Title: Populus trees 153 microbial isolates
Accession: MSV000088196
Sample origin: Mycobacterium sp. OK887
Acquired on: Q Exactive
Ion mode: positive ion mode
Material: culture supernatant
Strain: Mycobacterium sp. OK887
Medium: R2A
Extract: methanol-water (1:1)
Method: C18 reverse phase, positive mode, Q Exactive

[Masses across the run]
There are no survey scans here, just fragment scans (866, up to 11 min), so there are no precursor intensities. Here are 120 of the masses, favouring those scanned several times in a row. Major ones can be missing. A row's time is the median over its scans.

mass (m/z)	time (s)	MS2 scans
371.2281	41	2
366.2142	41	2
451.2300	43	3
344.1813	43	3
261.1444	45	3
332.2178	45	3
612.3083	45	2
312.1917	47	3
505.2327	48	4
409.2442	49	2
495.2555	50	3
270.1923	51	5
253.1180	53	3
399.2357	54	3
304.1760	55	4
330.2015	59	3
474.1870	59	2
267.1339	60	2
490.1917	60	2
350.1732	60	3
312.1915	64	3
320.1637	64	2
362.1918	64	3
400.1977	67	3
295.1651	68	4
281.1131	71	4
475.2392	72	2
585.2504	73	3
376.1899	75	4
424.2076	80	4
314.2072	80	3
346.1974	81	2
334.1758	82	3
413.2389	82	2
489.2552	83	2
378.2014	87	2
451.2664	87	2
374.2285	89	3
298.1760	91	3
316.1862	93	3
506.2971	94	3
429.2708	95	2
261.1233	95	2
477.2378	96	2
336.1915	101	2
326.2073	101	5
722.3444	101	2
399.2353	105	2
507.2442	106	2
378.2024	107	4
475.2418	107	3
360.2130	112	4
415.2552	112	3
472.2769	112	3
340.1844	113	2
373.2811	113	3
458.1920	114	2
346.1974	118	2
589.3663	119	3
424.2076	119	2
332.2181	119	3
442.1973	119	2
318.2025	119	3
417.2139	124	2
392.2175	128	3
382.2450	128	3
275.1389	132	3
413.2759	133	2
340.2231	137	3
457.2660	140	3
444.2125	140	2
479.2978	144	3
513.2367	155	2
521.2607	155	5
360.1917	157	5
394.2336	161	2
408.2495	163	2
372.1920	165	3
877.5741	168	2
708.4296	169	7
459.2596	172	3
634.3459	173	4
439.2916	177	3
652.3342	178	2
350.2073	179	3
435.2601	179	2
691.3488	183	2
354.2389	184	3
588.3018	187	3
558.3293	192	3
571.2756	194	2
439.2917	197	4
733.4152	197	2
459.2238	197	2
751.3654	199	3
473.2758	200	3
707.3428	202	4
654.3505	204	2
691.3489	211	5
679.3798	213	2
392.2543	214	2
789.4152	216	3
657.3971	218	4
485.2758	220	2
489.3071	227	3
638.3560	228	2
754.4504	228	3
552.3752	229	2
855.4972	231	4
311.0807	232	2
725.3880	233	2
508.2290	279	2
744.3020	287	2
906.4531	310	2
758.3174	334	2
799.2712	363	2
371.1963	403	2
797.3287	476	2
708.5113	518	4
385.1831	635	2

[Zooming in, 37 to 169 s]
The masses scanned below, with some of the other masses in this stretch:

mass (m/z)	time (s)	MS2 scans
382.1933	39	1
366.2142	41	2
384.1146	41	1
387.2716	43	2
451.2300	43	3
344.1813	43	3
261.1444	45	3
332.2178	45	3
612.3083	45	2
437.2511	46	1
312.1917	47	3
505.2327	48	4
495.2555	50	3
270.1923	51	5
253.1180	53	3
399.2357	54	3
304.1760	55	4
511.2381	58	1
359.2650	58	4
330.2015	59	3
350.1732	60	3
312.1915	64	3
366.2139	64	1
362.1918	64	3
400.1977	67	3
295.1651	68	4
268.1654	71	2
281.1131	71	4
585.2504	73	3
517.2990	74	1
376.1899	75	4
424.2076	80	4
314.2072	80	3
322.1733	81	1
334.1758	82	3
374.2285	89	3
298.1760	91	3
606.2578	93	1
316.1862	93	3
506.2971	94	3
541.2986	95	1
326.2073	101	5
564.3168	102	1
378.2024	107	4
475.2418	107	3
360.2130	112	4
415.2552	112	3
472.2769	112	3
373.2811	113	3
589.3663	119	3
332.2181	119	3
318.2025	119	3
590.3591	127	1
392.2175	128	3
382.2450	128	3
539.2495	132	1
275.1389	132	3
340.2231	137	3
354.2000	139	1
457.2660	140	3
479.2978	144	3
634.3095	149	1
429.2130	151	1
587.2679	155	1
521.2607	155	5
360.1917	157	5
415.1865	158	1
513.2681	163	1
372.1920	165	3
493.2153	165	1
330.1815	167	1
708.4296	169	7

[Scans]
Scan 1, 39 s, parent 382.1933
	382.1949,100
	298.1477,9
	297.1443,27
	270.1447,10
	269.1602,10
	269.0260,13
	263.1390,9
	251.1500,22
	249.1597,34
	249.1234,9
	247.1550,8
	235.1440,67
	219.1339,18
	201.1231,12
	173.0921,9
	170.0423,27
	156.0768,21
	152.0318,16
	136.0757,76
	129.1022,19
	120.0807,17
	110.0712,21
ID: Ion C16H29N3NaO6+, likely [M+Na]+ of C16H29N3O6; structure open. (p = 0.83).
Peak assignments: 110.0712 C5H8N3+; 136.0757 C8H10NO+; 152.0318 C5H7NNaO3+; 156.0768 C6H10N3O2+; 170.0423 C5H9NNaO4+; 173.0921 C7H13N2O3+; 201.1231 C9H17N2O3+; 219.1339 C9H19N2O4+; 235.1440 C13H19N2O2+; 247.1550 C12H23O5+; 249.1234 C13H17N2O3+; 249.1597 C14H21N2O2+; 251.1500 C11H23O6+; 263.1390 C14H19N2O3+; 270.1447 C12H20N3O4+; 297.1443 C14H21N2O5+; 382.1949 precursor

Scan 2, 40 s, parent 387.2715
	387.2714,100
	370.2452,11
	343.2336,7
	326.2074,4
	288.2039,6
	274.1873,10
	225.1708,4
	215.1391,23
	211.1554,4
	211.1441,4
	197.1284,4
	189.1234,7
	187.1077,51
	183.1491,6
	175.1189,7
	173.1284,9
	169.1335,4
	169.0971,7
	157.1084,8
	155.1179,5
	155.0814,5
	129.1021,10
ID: Ion C17H35N6O4+, likely [M+H]+ of C17H34N6O4; structure open. (p = 0.93).
Peak assignments: 155.0814 C7H11N2O2+; 155.1179 C8H15N2O+; 157.1084 C6H13N4O+; 169.0971 C8H13N2O2+; 169.1335 C9H17N2O+; 173.1284 C8H17N2O2+; 175.1189 C6H15N4O2+; 183.1491 C10H19N2O+; 187.1077 C8H15N2O3+; 189.1234 C8H17N2O3+; 197.1284 C10H17N2O2+; 211.1441 C11H19N2O2+; 211.1554 C10H19N4O+; 215.1391 C10H19N2O3+; 225.1708 C11H21N4O+; 274.1873 C11H24N5O3+; 288.2039 C12H26N5O3+; 326.2074 C16H28N3O4+; 343.2336 C16H31N4O4+; 370.2452 C17H32N5O4+; 387.2714 precursor

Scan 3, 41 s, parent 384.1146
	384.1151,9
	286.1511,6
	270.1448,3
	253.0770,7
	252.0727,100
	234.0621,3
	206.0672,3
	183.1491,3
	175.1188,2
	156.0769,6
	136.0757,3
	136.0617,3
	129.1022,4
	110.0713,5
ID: [M+H]+ of C14H17N5O8. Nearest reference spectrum S-N6-succinyladenosine, O=C(O)CC(Nc1ncnc2c1ncn2C1OC(CO)C(O)C1O)C(=O)O; the fit is partial, so an isomer is as likely.
Peak assignments: 136.0617 C5H6N5+; 206.0672 C8H8N5O2+; 234.0621 C9H8N5O3+; 252.0727 C9H10N5O4+; 384.1151 precursor

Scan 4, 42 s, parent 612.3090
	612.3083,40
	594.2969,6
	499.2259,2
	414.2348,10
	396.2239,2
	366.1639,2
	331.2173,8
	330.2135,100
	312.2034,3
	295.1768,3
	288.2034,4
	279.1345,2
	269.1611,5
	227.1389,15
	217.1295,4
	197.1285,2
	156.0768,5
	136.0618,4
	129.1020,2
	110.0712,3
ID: By mass alone: 156.0768 C6H10N3O2+. Ranked ion formulas (unconfirmed): C24H46N5O13+ 0.21. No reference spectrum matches.

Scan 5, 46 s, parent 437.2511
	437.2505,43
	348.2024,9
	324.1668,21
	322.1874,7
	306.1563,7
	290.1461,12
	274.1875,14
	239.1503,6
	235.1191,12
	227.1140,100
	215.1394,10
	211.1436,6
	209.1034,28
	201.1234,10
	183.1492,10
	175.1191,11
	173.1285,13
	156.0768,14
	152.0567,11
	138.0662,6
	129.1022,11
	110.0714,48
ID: Ion C20H33N6O5+, likely [M+H]+ of C20H32N6O5; structure open. (p = 0.99). Class: Polypeptides.
Peak assignments: 110.0714 C5H8N3+; 138.0662 C6H8N3O+; 152.0567 C5H6N5O+; 156.0768 C6H10N3O2+; 173.1285 C8H17N2O2+; 175.1191 C6H15N4O2+; 183.1492 C10H19N2O+; 201.1234 C9H17N2O3+; 209.1034 C9H13N4O2+; 211.1436 C11H19N2O2+; 215.1394 C10H19N2O3+; 227.1140 C9H15N4O3+; 235.1191 C11H15N4O2+; 239.1503 C11H19N4O2+; 274.1875 C11H24N5O3+; 290.1461 C10H20N5O5+; 306.1563 C14H20N5O3+; 322.1874 C15H24N5O3+; 324.1668 C14H22N5O4+; 348.2024 C17H26N5O3+; 437.2505 precursor

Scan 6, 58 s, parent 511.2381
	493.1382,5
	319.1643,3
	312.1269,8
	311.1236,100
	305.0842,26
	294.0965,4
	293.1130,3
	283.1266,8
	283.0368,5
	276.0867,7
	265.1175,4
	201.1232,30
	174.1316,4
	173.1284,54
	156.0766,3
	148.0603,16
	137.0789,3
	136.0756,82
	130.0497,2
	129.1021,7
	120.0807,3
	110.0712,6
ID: Ion C23H35N4O9+, likely [M+H]+ of C23H34N4O9; structure open. (p = 0.99).
Peak assignments: 110.0712 C5H8N3+; 136.0756 C8H10NO+; 148.0603 C5H10NO4+; 173.1284 C8H17N2O2+; 201.1232 C9H17N2O3+; 276.0867 C14H14NO5+; 311.1236 C14H19N2O6+

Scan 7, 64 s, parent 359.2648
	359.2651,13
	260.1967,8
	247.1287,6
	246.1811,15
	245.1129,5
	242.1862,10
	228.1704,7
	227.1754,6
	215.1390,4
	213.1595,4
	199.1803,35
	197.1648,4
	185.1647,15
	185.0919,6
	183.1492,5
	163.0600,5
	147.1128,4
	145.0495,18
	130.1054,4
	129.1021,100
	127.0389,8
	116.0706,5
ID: Ion C17H35N4O4+, likely [M+H]+ of C17H34N4O4; structure open. (p = 0.96). Class: Polypeptides.
Peak assignments: 116.0706 C5H10NO2+; 127.0389 C6H7O3+; 145.0495 C6H9O4+; 147.1128 C6H15N2O2+; 183.1492 C10H19N2O+; 185.0919 C8H13N2O3+; 185.1647 C10H21N2O+; 199.1803 C11H23N2O+; 227.1754 C12H23N2O2+; 228.1704 C11H22N3O2+; 242.1862 C12H24N3O2+; 246.1811 C11H24N3O3+; 260.1967 C12H26N3O3+; 359.2651 precursor

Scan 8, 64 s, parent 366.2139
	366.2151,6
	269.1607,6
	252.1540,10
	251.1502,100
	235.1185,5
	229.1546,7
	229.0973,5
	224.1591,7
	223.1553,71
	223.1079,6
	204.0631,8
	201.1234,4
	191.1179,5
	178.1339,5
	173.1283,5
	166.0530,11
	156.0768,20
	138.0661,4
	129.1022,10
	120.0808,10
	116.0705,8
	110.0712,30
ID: Ion C17H28N5O4+, likely [M+H]+ of C17H27N5O4; structure open. (p = 0.96).
Peak assignments: 110.0712 C5H8N3+; 116.0705 C5H10NO2+; 138.0661 C6H8N3O+; 156.0768 C6H10N3O2+; 166.0530 C11H6N2+•; 173.1283 C8H17N2O2+; 178.1339 C10H16N3+; 191.1179 C11H15N2O+; 201.1234 C9H17N2O3+; 223.1079 C11H15N2O3+; 223.1553 C11H19N4O+; 229.1546 C11H21N2O3+; 235.1185 C11H15N4O2+; 251.1502 C12H19N4O2+; 269.1607 C12H21N4O3+; 366.2151 precursor

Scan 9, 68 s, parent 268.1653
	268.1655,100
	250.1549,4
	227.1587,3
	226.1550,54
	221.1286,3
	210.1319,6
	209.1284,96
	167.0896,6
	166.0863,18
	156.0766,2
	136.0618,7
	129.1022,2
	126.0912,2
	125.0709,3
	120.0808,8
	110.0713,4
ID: The ion is C13H22N3O3+. (p = 1.00). Class: Carboxylic acids and derivatives.
Peak assignments: 110.0713 C5H8N3+; 166.0863 C9H12NO2+; 209.1284 C11H17N2O2+; 226.1550 C11H20N3O2+; 268.1655 precursor

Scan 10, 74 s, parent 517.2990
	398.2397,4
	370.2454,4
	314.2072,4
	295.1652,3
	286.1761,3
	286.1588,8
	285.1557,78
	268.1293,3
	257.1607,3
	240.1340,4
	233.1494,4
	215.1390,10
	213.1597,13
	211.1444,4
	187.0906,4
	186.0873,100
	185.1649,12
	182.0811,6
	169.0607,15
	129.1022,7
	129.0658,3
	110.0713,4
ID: Ion C22H41N6O8+, likely [M+H]+ of C22H40N6O8; structure open. (p = 0.90).
Peak assignments: 110.0713 C5H8N3+; 169.0607 C7H9N2O3+; 182.0811 C9H12NO3+; 185.1649 C10H21N2O+; 186.0873 C7H12N3O3+; 211.1444 C11H19N2O2+; 213.1597 C11H21N2O2+; 215.1390 C10H19N2O3+; 233.1494 C10H21N2O4+; 240.1340 C11H18N3O3+

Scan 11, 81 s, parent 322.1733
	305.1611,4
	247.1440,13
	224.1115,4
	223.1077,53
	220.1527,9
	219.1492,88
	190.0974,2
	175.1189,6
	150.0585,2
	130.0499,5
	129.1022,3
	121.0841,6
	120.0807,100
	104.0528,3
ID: Ion C14H25N3NaO4+, likely [M+Na]+ of C14H25N3O4; structure open. Another ion of the same compound would help confirm this. (p = 0.83).
Peak assignments: 130.0499 C5H8NO3+; 219.1492 C13H19N2O+; 223.1077 C11H15N2O3+; 247.1440 C14H19N2O2+

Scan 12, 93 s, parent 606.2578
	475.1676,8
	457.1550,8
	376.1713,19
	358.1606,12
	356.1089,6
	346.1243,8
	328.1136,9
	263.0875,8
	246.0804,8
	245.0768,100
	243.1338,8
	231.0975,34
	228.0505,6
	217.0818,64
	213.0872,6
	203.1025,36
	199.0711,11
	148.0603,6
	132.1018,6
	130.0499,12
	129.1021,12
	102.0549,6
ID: By mass alone: 132.1018 C6H14NO2+, 130.0499 C5H8NO3+, 102.0549 C4H8NO2+. No formula scored well. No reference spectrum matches.

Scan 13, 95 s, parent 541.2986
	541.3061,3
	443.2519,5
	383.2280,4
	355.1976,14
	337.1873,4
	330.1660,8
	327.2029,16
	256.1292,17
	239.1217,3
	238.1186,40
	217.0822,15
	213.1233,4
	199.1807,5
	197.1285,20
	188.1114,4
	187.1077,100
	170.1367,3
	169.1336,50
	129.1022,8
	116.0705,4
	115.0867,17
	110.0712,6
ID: By mass alone: 169.1336 C9H17N2O+, 115.0867 C5H11N2O+, 110.0712 C5H8N3+. Ranked ion formulas (unconfirmed): C24H41N6O8+ 0.18. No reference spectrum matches.

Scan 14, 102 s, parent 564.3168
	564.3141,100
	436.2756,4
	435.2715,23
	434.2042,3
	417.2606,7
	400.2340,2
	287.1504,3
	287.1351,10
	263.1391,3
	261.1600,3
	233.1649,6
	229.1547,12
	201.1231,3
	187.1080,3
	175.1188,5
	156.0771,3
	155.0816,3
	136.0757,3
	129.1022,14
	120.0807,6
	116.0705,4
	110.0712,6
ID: By mass alone: 156.0771 C6H10N3O2+, 155.0816 C7H11N2O2+, 136.0757 C8H10NO+, 116.0705 C5H10NO2+, 110.0712 C5H8N3+. Possible markers: 110.0712 (histidine immonium). No formula scored well. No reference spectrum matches.

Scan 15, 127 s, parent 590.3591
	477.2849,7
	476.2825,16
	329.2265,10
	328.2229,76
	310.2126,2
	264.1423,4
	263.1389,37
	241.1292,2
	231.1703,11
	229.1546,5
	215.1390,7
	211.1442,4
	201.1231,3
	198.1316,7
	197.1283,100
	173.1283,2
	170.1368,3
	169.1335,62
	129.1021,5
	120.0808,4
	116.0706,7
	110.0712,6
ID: By mass alone: 169.1335 C9H17N2O+, 116.0706 C5H10NO2+, 110.0712 C5H8N3+. Ranked ion formulas (unconfirmed): C35H48N3O5+ 0.21. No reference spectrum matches.

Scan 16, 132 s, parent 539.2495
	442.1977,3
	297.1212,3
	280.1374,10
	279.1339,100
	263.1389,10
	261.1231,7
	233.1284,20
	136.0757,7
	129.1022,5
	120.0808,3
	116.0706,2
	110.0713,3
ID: The ion is C28H35N4O7+. (p = 1.00).
Peak assignments: 136.0757 C8H10NO+; 233.1284 C13H17N2O2+; 261.1231 C14H17N2O3+; 263.1389 C14H19N2O3+; 279.1339 C14H19N2O4+

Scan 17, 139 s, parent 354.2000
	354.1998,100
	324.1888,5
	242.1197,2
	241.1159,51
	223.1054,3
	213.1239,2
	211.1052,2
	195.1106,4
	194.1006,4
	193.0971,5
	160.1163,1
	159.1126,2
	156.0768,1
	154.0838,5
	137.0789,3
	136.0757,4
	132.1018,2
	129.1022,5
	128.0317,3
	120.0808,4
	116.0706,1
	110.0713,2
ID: Ion C15H29N3NaO5+, likely [M+Na]+ of C15H29N3O5; structure open. (p = 0.97).
Peak assignments: 128.0317 C3H7NNaO3+; 136.0757 C8H10NO+; 154.0838 C6H13NNaO2+; 159.1126 C7H15N2O2+; 193.0971 C10H13N2O2+; 195.1106 C8H16N2NaO2+; 223.1054 C9H16N2NaO3+; 241.1159 C9H18N2NaO4+; 324.1888 C14H27N3NaO4+; 354.1998 precursor

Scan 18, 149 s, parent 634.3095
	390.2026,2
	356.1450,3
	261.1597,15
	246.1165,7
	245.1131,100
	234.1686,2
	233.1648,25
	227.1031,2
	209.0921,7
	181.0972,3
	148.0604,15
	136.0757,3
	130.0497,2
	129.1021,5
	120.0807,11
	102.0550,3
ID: Ion C30H44N5O10+, likely [M+H]+ of C30H43N5O10; structure open. (p = 0.97).
Peak assignments: 148.0604 C5H10NO4+; 209.0921 C10H13N2O3+; 233.1648 C14H21N2O+; 245.1131 C10H17N2O5+; 261.1597 C15H21N2O2+

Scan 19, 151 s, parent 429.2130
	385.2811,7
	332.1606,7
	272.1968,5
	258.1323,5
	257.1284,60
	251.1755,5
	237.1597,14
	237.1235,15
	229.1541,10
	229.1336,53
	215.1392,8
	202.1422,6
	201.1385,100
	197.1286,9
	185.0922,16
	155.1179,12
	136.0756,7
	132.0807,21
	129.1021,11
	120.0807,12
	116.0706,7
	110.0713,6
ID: Ion C22H29N4O5+, likely [M+H]+ of C22H28N4O5; structure open. (p = 0.90).
Peak assignments: 110.0713 C5H8N3+; 116.0706 C5H10NO2+; 132.0807 C9H10N+; 136.0756 C8H10NO+; 155.1179 C8H15N2O+; 185.0922 C8H13N2O3+; 197.1286 C10H17N2O2+; 201.1385 C13H17N2+; 215.1392 C10H19N2O3+; 229.1336 C14H17N2O+; 229.1541 C11H21N2O3+; 237.1235 C12H17N2O3+; 237.1597 C13H21N2O2+; 251.1755 C14H23N2O2+; 257.1284 C15H17N2O2+; 332.1606 C17H22N3O4+

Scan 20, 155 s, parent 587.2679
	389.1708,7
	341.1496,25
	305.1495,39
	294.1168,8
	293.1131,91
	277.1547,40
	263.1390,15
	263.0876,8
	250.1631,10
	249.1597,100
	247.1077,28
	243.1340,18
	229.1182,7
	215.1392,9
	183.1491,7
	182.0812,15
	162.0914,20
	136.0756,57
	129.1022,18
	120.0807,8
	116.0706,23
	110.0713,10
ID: Ion C29H39N4O9+, likely [M+H]+ of C29H38N4O9; structure open. (p = 0.98).
Peak assignments: 110.0713 C5H8N3+; 116.0706 C5H10NO2+; 136.0756 C8H10NO+; 162.0914 C10H12NO+; 182.0812 C9H12NO3+; 183.1491 C10H19N2O+; 215.1392 C10H19N2O3+; 229.1182 C10H17N2O4+; 243.1340 C11H19N2O4+; 247.1077 C13H15N2O3+; 249.1597 C14H21N2O2+; 263.0876 C9H15N2O7+; 263.1390 C14H19N2O3+; 277.1547 C15H21N2O3+; 293.1131 C14H17N2O5+; 305.1495 C16H21N2O4+; 341.1496 C19H21N2O4+; 389.1708 C20H25N2O6+

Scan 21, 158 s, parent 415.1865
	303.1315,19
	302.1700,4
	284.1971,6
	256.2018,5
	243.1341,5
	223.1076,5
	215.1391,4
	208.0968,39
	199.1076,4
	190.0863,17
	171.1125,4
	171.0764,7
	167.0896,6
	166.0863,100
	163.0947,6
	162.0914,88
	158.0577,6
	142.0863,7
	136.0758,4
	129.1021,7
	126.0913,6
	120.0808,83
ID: The ion is C22H27N2O6+. (p = 0.98).
Peak assignments: 126.0913 C7H12NO+; 136.0758 C8H10NO+; 142.0863 C7H12NO2+; 162.0914 C10H12NO+; 166.0863 C9H12NO2+; 171.0764 C7H11N2O3+; 171.1125 C8H15N2O2+; 190.0863 C11H12NO2+; 199.1076 C9H15N2O3+; 208.0968 C11H14NO3+; 223.1076 C11H15N2O3+; 243.1341 C11H19N2O4+

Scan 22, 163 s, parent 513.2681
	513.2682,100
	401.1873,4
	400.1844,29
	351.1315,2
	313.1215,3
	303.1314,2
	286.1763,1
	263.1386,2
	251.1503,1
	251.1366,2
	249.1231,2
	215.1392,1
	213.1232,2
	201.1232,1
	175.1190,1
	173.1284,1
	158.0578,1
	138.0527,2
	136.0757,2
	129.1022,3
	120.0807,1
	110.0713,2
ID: Ion C25H38N4NaO6+, likely [M+Na]+ of C25H38N4O6; structure open. (p = 0.99).
Peak assignments: 110.0713 C5H8N3+; 136.0757 C8H10NO+; 138.0527 C5H9NNaO2+; 158.0578 C8H9NNaO+; 173.1284 C8H17N2O2+; 201.1232 C9H17N2O3+; 213.1232 C10H17N2O3+; 215.1392 C10H19N2O3+; 249.1231 C13H17N2O3+; 251.1366 C11H20N2NaO3+; 251.1503 C12H19N4O2+; 263.1386 C14H19N2O3+; 313.1215 C22H17O2+; 400.1844 C19H27N3NaO5+; 513.2682 precursor

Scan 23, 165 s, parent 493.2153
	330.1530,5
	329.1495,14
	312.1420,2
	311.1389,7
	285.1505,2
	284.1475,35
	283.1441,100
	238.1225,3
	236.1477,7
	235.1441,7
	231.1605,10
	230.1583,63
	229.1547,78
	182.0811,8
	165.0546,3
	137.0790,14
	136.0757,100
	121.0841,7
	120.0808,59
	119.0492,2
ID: Tentatively Tyr-Phe-Tyr, NC(Cc1ccc(O)cc1)C(=O)NC(Cc1ccccc1)C(=O)NC(Cc1ccc(O)cc1)C(=O)O or a related isomer (C27H29N3O6, [M+H]+). The selected precursor is its M+1 isotope peak. (p = 0.51)

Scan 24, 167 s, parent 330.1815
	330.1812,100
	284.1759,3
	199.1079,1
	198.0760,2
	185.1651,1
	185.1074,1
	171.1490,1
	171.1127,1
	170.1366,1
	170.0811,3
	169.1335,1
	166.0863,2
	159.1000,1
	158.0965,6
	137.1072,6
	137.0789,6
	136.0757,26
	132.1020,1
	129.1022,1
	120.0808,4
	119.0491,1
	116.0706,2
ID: Ion C18H24N3O3+, likely [M+H]+ of C18H23N3O3; structure open. (p = 0.81). Class: Carboxylic acids and derivatives.
Peak assignments: 116.0706 C5H10NO2+; 119.0491 C8H7O+; 132.1020 C6H14NO2+; 136.0757 C8H10NO+; 137.1072 C8H13N2+; 158.0965 C11H12N+; 166.0863 C9H12NO2+; 170.0811 C8H12NO3+; 171.1490 C9H19N2O+; 284.1759 C17H22N3O+; 330.1812 precursor

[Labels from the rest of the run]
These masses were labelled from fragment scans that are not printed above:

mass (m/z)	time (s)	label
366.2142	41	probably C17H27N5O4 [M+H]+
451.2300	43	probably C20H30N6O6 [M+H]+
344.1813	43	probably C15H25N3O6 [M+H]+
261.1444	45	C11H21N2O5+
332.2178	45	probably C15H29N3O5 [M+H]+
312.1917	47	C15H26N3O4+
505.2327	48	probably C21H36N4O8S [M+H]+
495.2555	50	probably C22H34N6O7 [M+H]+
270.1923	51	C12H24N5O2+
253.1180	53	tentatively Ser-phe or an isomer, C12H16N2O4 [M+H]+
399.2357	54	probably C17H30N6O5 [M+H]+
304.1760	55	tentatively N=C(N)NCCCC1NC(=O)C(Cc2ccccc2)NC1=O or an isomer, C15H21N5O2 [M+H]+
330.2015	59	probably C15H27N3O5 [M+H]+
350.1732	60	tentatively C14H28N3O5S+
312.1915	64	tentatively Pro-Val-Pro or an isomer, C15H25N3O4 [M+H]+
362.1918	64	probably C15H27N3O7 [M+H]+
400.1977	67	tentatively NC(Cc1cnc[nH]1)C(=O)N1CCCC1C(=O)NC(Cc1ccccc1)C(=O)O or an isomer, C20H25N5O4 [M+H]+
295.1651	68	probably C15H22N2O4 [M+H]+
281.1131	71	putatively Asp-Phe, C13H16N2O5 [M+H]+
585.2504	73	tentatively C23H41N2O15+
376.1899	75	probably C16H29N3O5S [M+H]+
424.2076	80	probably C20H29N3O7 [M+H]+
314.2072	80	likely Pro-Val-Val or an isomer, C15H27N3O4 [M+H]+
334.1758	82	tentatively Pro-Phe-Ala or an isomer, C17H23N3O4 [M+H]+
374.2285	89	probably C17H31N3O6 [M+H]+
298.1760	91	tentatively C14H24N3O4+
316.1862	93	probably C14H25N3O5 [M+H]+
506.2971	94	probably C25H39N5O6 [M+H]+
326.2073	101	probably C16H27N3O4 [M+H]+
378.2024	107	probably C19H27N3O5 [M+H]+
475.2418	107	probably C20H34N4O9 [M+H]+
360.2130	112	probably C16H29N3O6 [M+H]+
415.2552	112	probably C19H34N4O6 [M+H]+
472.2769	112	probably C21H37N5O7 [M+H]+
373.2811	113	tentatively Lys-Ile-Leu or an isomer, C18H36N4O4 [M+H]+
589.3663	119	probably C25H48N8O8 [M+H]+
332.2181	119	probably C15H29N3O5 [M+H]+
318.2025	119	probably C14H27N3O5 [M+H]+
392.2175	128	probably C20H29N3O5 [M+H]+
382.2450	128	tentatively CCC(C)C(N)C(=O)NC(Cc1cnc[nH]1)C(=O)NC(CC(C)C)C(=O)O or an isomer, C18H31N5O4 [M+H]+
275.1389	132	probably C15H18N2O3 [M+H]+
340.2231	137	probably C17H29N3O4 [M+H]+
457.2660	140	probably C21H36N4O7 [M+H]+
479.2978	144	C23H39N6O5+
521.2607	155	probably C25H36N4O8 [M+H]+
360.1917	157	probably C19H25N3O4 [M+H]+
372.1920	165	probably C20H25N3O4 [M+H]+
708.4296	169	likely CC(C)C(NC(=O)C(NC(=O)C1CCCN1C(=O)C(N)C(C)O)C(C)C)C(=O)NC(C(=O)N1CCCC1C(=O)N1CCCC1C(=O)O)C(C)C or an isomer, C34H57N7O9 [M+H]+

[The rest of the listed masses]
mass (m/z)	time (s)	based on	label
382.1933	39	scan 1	probably C16H29N3O6 [M+Na]+
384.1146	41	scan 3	tentatively S-N6-succinyladenosine or an isomer, C14H17N5O8 [M+H]+
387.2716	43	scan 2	probably C17H34N6O4 [M+H]+
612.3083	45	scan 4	unassigned
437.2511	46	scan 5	probably C20H32N6O5 [M+H]+
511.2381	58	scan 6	probably C23H34N4O9 [M+H]+
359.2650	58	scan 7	probably C17H34N4O4 [M+H]+
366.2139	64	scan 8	probably C17H27N5O4 [M+H]+
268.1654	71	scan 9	C13H22N3O3+
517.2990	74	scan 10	probably C22H40N6O8 [M+H]+
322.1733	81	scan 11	probably C14H25N3O4 [M+Na]+
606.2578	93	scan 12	unassigned
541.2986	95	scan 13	unassigned
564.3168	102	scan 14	unassigned
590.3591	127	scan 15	unassigned
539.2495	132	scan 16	C28H35N4O7+
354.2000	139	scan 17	probably C15H29N3O5 [M+Na]+
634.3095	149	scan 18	probably C30H43N5O10 [M+H]+
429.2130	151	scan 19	probably C22H28N4O5 [M+H]+
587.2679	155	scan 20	probably C29H38N4O9 [M+H]+
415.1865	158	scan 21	C22H27N2O6+
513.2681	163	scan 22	probably C25H38N4O6 [M+Na]+
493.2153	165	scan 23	perhaps an isotope peak of C27H30N3O6+
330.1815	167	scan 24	probably C18H23N3O3 [M+H]+